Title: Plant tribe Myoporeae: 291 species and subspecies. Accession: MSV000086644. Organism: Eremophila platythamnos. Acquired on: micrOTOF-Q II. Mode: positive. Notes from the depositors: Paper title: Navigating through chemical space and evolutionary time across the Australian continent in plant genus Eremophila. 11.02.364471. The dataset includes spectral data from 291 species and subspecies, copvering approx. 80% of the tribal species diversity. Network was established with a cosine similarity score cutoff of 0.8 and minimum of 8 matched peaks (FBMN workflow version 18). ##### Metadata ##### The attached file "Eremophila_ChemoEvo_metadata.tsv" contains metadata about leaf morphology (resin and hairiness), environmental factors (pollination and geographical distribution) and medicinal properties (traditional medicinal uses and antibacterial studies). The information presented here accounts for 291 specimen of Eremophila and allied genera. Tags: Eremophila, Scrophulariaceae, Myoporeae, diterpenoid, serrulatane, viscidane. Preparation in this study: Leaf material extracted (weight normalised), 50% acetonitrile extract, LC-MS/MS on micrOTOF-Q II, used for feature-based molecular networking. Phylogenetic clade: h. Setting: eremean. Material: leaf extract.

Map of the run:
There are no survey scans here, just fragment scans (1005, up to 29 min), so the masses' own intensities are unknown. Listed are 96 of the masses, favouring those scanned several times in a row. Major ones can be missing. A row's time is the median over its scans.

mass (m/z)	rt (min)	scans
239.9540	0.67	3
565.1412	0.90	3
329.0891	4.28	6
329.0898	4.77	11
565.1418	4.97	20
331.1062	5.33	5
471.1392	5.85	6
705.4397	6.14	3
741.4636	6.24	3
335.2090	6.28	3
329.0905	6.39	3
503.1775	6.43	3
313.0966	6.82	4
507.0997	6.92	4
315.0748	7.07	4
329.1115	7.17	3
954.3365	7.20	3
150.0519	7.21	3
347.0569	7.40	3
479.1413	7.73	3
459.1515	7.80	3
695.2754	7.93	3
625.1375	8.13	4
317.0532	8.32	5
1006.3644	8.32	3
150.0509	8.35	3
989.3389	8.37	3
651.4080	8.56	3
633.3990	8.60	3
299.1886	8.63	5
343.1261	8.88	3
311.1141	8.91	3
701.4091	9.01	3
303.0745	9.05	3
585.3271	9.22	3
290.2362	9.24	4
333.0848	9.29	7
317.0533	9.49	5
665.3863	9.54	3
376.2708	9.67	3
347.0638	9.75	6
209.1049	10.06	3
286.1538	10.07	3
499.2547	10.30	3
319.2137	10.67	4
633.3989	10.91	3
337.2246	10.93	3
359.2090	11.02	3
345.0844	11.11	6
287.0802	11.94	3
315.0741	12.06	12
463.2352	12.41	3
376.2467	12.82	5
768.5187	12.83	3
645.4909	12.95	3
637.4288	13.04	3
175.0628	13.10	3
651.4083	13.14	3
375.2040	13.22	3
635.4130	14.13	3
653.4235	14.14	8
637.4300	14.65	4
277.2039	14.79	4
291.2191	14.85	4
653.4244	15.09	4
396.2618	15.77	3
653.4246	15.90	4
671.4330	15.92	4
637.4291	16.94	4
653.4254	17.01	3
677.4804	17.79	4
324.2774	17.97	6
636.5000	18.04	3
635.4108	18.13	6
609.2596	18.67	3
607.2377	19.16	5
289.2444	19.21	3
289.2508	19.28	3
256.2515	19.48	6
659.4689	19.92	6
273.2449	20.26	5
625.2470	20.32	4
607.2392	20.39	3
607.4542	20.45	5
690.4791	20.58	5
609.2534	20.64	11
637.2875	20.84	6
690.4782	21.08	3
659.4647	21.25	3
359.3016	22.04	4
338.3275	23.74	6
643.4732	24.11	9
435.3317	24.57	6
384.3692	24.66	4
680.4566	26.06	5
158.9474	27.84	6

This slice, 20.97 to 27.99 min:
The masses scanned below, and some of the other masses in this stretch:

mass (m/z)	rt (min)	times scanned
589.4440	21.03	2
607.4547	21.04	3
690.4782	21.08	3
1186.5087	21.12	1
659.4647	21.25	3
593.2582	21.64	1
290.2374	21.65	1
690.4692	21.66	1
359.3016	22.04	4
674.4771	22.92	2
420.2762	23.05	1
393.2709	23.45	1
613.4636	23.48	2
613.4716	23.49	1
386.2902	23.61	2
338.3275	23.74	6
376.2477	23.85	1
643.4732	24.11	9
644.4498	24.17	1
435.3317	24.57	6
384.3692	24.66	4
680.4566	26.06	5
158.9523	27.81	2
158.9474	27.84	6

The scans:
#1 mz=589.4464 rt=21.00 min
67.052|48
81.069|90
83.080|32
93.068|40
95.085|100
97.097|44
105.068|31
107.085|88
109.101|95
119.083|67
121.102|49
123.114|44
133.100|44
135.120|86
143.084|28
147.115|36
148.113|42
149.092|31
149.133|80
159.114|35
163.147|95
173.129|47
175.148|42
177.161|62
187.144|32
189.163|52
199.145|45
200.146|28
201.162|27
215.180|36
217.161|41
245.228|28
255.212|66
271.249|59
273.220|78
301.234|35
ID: Best ion formula, uncertain: C36H61O6+.
Assigned peaks:
m/z 81.069 C6H9+
m/z 93.068 C7H9+
m/z 95.085 C7H11+
m/z 105.068 C8H9+
m/z 107.085 C8H11+
m/z 109.101 C8H13+
m/z 121.102 C9H13+
m/z 133.100 C10H13+
m/z 143.084 C11H11+
m/z 149.133 C11H17+
m/z 163.147 C12H19+
m/z 175.148 C13H19+
m/z 189.163 C14H21+
m/z 201.162 C15H21+
m/z 215.180 C16H23+
m/z 217.161 C15H21O+
m/z 245.228 C18H29+
m/z 255.212 C19H27+
m/z 273.220 C19H29O+
m/z 301.234 C17H33O4+

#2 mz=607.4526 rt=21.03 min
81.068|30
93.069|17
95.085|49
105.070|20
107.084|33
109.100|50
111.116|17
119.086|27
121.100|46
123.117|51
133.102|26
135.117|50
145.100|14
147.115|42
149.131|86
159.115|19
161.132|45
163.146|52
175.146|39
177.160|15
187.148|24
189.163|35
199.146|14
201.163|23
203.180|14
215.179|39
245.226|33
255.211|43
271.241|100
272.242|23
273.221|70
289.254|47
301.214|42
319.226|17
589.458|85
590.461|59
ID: Best ion formula, uncertain: C36H63O7+. This ion alone may not settle the call.
Assigned peaks:
m/z 81.068 C6H9+
m/z 93.069 C7H9+
m/z 95.085 C7H11+
m/z 105.070 C8H9+
m/z 107.084 C8H11+
m/z 109.100 C8H13+
m/z 111.116 C8H15+
m/z 119.086 C9H11+
m/z 121.100 C9H13+
m/z 123.117 C9H15+
m/z 133.102 C10H13+
m/z 135.117 C10H15+
m/z 145.100 C11H13+
m/z 147.115 C11H15+
m/z 149.131 C11H17+
m/z 159.115 C12H15+
m/z 161.132 C12H17+
m/z 163.146 C12H19+
m/z 175.146 C13H19+
m/z 187.148 C14H19+
m/z 189.163 C14H21+
m/z 199.146 C15H19+
m/z 201.163 C15H21+
m/z 203.180 C15H23+
m/z 215.179 C16H23+
m/z 245.226 C18H29+
m/z 255.211 C19H27+
m/z 271.241 C20H31+
m/z 273.221 C19H29O+
m/z 289.254 C20H33O+
m/z 301.214 C20H29O2+
m/z 319.226 C20H31O3+

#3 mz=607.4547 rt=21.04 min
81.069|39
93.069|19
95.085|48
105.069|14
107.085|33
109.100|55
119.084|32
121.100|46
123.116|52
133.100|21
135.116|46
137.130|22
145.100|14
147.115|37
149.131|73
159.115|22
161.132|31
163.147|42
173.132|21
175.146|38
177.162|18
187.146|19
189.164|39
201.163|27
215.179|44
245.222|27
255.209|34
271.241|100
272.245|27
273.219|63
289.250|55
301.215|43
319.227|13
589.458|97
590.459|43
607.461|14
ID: Best ion formula, uncertain: C36H63O7+. This ion alone may not settle the call.
Assigned peaks:
m/z 81.069 C6H9+
m/z 93.069 C7H9+
m/z 95.085 C7H11+
m/z 105.069 C8H9+
m/z 107.085 C8H11+
m/z 109.100 C8H13+
m/z 119.084 C9H11+
m/z 121.100 C9H13+
m/z 123.116 C9H15+
m/z 133.100 C10H13+
m/z 135.116 C10H15+
m/z 145.100 C11H13+
m/z 147.115 C11H15+
m/z 149.131 C11H17+
m/z 159.115 C12H15+
m/z 161.132 C12H17+
m/z 163.147 C12H19+
m/z 173.132 C13H17+
m/z 175.146 C13H19+
m/z 177.162 C13H21+
m/z 187.146 C14H19+
m/z 189.164 C14H21+
m/z 201.163 C15H21+
m/z 215.179 C16H23+
m/z 255.209 C19H27+
m/z 271.241 C20H31+
m/z 273.219 C19H29O+
m/z 289.250 C20H33O+
m/z 301.215 C20H29O2+
m/z 319.227 C20H31O3+
m/z 607.461 precursor

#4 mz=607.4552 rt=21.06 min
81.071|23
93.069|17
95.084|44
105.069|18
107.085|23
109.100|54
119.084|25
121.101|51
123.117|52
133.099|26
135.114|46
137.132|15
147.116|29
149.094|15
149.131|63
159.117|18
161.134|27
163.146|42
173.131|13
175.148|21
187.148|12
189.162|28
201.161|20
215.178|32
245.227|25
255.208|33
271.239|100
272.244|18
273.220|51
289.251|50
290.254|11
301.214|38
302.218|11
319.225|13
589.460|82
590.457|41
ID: Best ion formula, uncertain: C36H63O7+. This ion alone may not settle the call.
Assigned peaks:
m/z 81.071 C6H9+
m/z 93.069 C7H9+
m/z 95.084 C7H11+
m/z 105.069 C8H9+
m/z 107.085 C8H11+
m/z 109.100 C8H13+
m/z 119.084 C9H11+
m/z 121.101 C9H13+
m/z 123.117 C9H15+
m/z 133.099 C10H13+
m/z 137.132 C10H17+
m/z 147.116 C11H15+
m/z 149.131 C11H17+
m/z 159.117 C12H15+
m/z 161.134 C12H17+
m/z 163.146 C12H19+
m/z 173.131 C13H17+
m/z 175.148 C13H19+
m/z 187.148 C14H19+
m/z 189.162 C14H21+
m/z 201.161 C15H21+
m/z 215.178 C16H23+
m/z 245.227 C18H29+
m/z 255.208 C19H27+
m/z 271.239 C20H31+
m/z 273.220 C19H29O+
m/z 289.251 C20H33O+
m/z 301.214 C20H29O2+
m/z 319.225 C20H31O3+

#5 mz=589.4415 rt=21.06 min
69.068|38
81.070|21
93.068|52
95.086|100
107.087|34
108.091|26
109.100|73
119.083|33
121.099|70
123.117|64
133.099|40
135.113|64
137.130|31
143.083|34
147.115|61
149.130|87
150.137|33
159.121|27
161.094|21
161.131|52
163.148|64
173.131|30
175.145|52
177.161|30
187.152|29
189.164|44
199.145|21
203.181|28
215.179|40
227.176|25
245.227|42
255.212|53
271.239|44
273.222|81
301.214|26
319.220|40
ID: Best ion formula, uncertain: C36H61O6+. A better scan would help confirm this.
Assigned peaks:
m/z 69.068 C5H9+
m/z 81.070 C6H9+
m/z 95.086 C7H11+
m/z 107.087 C8H11+
m/z 109.100 C8H13+
m/z 123.117 C9H15+
m/z 147.115 C11H15+
m/z 161.131 C12H17+
m/z 163.148 C12H19+
m/z 173.131 C13H17+
m/z 189.164 C14H21+
m/z 203.181 C15H23+
m/z 215.179 C16H23+
m/z 245.227 C18H29+
m/z 255.212 C19H27+
m/z 271.239 C20H31+
m/z 273.222 C19H29O+
m/z 301.214 C20H29O2+

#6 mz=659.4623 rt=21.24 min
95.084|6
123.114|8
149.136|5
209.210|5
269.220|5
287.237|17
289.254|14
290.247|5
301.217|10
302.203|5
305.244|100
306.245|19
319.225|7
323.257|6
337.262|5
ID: Tentatively the lipid PA 33:2 (C36H67O8P, [M+H]+).
Assigned peaks:
m/z 95.084 C7H11+
m/z 287.237 C20H31O+
m/z 289.254 C20H33O+
m/z 301.217 C20H29O2+
m/z 305.244 C20H33O2+
m/z 319.225 C20H31O3+
m/z 323.257 C20H35O3+

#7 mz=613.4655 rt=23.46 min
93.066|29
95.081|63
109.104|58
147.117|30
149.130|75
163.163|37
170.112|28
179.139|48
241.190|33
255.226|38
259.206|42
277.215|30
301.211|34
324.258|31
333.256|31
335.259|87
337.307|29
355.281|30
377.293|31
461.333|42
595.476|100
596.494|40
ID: Best ion formula, uncertain: C35H65O8+. A better scan would help confirm this.

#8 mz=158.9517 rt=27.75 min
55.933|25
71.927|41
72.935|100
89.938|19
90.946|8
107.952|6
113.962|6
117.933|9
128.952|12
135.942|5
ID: Likely inorganic or metal-containing ion.

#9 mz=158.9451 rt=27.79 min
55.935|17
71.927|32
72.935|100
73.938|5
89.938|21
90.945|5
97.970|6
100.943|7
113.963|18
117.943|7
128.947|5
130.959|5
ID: Likely inorganic or metal-containing ion.

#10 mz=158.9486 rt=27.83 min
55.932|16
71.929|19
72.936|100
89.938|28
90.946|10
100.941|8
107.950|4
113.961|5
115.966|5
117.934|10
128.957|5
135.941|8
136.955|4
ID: Likely inorganic or metal-containing ion.

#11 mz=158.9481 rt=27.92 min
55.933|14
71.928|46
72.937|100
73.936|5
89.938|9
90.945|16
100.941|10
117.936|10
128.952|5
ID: Likely inorganic or metal-containing ion.

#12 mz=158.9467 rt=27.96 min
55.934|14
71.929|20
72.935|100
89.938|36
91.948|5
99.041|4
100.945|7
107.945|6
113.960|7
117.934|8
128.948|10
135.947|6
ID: Likely inorganic or metal-containing ion.

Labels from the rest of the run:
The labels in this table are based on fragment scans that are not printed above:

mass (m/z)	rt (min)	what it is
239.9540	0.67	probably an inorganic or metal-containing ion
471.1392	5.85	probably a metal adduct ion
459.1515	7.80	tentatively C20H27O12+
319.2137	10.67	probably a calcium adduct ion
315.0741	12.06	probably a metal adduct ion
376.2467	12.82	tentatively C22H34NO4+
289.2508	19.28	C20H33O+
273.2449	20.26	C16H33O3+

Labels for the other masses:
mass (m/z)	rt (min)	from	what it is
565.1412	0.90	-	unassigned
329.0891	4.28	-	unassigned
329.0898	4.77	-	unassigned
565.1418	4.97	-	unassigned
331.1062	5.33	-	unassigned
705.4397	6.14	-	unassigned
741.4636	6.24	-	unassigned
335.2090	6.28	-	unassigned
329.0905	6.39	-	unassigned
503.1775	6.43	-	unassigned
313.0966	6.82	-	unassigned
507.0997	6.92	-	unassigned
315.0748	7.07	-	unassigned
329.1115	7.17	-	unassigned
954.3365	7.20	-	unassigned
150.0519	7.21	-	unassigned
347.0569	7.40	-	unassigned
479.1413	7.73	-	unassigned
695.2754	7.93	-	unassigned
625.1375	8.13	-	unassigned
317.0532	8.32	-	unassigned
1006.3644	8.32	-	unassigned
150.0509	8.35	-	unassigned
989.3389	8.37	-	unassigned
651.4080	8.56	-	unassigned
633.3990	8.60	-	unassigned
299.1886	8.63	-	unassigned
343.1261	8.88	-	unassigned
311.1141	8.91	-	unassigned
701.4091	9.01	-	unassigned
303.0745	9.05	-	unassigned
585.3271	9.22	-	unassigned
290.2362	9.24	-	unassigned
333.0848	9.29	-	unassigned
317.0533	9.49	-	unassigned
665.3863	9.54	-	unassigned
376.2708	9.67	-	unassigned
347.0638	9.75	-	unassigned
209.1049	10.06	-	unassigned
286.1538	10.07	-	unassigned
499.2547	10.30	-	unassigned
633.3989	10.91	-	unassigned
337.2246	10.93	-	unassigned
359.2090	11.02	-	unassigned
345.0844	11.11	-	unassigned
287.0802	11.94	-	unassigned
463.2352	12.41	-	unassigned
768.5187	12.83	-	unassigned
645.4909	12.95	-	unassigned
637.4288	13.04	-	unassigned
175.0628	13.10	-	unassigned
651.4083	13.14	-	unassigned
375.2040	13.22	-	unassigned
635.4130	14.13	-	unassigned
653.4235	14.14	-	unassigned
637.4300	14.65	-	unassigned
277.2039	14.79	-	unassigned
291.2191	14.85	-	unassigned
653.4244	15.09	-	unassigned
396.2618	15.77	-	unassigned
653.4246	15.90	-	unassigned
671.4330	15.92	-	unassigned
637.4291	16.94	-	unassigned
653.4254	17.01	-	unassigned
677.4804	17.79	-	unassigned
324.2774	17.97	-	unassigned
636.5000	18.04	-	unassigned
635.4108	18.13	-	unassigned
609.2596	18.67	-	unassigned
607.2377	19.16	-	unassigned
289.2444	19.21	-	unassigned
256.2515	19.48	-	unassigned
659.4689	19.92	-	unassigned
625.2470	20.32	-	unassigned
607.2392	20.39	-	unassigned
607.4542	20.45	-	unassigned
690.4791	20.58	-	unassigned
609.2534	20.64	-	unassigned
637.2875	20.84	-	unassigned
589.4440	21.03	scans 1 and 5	tentatively C36H61O6+
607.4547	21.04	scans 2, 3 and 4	tentatively C36H63O7+
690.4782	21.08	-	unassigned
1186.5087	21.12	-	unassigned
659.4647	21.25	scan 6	tentatively PA 33:2, C36H67O8P [M+H]+
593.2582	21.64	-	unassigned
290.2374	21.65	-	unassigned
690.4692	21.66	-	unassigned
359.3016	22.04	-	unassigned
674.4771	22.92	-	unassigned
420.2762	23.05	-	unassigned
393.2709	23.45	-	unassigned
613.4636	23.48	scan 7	tentatively C35H65O8+
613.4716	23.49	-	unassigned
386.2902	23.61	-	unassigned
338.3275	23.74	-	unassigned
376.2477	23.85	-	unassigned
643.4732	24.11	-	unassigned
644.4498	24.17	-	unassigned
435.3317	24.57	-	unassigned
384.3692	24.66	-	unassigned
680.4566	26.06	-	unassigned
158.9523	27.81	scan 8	probably an inorganic or metal-containing ion
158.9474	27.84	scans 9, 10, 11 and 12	probably an inorganic or metal-containing ion